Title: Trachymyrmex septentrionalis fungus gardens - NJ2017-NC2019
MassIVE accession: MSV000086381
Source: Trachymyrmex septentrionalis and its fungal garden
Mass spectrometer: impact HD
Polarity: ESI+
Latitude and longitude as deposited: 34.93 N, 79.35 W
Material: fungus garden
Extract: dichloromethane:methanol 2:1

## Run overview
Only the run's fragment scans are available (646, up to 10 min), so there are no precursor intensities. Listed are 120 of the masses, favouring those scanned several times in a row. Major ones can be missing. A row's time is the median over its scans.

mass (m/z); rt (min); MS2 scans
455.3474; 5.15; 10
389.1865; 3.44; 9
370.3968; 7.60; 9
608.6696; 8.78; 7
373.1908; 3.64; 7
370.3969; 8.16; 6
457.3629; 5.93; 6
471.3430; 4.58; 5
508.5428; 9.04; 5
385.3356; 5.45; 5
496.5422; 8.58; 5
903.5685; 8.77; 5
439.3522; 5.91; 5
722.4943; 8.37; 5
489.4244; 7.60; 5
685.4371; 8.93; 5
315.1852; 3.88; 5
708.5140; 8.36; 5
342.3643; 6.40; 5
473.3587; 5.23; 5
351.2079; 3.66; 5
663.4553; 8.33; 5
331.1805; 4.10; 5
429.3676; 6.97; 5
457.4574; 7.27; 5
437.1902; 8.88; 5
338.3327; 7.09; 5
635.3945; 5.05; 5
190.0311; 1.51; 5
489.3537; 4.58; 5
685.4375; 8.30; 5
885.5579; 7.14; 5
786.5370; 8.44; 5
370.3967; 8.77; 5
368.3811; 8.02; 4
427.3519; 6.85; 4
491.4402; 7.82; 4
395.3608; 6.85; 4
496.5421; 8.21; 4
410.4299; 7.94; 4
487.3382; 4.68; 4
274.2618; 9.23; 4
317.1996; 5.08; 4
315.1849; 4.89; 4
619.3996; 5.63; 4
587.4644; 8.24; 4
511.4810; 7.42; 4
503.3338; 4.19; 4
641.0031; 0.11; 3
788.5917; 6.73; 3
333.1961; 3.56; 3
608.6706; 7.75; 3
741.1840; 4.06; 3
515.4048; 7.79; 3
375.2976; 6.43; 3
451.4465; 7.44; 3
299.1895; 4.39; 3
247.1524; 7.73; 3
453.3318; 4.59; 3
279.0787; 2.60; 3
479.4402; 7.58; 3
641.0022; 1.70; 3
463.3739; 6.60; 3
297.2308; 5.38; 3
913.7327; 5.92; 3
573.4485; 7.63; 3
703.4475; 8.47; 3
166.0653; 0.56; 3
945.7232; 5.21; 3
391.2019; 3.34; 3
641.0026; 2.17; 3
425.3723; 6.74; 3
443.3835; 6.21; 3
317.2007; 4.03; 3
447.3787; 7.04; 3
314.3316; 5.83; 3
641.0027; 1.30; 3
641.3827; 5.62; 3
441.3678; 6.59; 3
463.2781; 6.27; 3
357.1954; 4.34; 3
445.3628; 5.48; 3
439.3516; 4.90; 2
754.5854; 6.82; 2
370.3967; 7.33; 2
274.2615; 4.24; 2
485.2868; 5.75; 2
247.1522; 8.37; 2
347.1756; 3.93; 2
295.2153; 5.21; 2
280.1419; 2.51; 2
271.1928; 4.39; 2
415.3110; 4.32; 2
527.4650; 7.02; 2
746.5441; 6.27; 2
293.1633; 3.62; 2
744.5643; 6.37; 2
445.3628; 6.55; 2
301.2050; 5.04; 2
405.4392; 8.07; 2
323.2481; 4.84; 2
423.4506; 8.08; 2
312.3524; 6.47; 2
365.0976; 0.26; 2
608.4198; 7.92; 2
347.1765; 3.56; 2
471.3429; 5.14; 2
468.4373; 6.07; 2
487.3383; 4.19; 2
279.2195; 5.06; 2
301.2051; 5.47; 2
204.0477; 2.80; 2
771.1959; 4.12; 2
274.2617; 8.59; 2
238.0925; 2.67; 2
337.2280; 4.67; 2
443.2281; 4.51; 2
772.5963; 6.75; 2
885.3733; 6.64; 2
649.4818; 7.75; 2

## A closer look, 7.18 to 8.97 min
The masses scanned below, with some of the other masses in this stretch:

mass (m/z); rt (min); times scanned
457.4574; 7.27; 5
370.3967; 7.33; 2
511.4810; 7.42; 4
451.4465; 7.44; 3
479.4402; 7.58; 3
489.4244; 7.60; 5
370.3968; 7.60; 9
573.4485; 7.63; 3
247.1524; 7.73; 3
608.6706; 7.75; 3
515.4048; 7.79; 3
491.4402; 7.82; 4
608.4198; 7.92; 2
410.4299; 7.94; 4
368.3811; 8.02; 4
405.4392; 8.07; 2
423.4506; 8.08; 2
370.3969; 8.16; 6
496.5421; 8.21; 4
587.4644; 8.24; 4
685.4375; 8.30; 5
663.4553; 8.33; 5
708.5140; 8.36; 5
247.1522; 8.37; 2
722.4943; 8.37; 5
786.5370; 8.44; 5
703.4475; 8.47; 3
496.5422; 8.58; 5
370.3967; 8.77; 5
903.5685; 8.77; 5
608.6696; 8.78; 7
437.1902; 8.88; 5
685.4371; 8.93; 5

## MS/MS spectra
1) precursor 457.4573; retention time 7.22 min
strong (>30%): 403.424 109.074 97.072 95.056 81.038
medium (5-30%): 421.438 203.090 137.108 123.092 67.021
Mass differences fit 3 H2O to 403.424. By mass alone: 137.108 C8H13N2+, 123.092 C7H11N2+. Formula: undetermined. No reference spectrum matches.

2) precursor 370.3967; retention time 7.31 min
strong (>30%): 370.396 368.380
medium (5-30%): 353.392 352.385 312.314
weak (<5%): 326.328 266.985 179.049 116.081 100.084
Mass differences fit H2O to 352.385. By mass alone: 116.081 C4H10N3O+. Formula: undetermined. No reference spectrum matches.

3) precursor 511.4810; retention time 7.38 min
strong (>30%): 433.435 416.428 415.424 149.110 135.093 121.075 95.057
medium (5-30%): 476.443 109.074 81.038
Mass differences fit H2O + NH3 to 476.443. Formula: undetermined. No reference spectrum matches.

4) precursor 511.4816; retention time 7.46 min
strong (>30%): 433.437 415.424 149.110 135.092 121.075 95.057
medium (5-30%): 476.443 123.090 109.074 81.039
Mass differences fit H2O + NH3 to 476.443. Formula: undetermined. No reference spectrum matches.

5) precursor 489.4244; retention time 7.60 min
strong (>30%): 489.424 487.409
Tentative formulas, best first: C31H57N2S+ 0.18. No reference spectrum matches.

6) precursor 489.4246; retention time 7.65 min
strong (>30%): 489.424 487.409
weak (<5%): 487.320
Tentative formulas, best first: C31H57N2S+ 0.11. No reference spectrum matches.

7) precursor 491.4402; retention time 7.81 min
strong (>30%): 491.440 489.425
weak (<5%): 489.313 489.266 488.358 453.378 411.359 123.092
By mass alone: 123.092 C7H11N2+. Tentative formulas, best first: C31H59N2S+ 0.09. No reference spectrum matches.

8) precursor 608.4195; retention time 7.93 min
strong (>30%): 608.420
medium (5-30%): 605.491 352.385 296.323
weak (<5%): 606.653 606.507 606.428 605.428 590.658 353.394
Ion formula probably C36H60NNaO3P+. This ion alone may not settle the call.

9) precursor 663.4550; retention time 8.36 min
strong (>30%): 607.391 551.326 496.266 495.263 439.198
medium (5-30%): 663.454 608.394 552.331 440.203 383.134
Mass differences fit C4H8 to 607.391. The ion is C42H64O4P+. This scan alone may not settle the call.

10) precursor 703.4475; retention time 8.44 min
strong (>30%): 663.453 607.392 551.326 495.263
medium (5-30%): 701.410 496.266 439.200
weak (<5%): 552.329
Ion formula probably C42H65NaO5P+. Confidence 0.87.

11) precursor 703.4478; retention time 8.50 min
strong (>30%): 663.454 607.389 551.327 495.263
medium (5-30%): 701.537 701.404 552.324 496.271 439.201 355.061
Ion formula probably C42H65NaO5P+. Confidence 0.87.

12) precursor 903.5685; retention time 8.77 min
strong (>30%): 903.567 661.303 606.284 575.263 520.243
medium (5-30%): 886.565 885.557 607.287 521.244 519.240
Mass differences fit H2O to 885.557. Ion formula probably C55H75N4O7+. This spectrum alone may not be enough to confirm it. Confidence 0.54.

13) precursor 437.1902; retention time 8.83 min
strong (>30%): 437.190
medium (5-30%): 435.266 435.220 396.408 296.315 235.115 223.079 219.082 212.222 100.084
Ion formula probably C25H29N2O3S+. This scan alone may not settle the call.

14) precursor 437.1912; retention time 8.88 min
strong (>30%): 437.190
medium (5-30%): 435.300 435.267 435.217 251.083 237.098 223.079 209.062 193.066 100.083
Ion formula probably C25H29N2O3S+. This scan alone may not settle the call.

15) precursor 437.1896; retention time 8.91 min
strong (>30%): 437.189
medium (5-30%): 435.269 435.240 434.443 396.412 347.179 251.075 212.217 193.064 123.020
Ion formula probably C25H29N2O3S+. This scan alone may not settle the call.

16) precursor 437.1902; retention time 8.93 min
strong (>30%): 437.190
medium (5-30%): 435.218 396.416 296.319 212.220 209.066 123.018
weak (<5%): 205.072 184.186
Ion formula probably C25H29N2O3S+. This scan alone may not settle the call.

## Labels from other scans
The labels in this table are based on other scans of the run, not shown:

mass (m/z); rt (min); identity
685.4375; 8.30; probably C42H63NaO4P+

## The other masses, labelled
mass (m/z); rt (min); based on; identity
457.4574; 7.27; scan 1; no label
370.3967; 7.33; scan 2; no label
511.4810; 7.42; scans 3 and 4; no label
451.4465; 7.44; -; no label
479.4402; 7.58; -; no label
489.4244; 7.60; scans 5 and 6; no label
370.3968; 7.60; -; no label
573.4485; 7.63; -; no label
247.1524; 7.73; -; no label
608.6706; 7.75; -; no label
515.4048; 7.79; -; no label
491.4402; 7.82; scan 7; no label
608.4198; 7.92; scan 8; tentatively C36H60NNaO3P+
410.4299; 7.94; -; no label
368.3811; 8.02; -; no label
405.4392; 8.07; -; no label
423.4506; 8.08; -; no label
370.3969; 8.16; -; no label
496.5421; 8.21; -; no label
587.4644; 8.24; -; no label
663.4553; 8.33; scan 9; probably C42H64O4P+
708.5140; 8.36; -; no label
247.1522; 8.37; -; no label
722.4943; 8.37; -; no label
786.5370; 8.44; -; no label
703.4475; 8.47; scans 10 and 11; tentatively C42H65NaO5P+
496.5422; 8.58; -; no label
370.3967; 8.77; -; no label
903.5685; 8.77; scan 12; tentatively C55H75N4O7+
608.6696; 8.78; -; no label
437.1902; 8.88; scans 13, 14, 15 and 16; tentatively C25H29N2O3S+
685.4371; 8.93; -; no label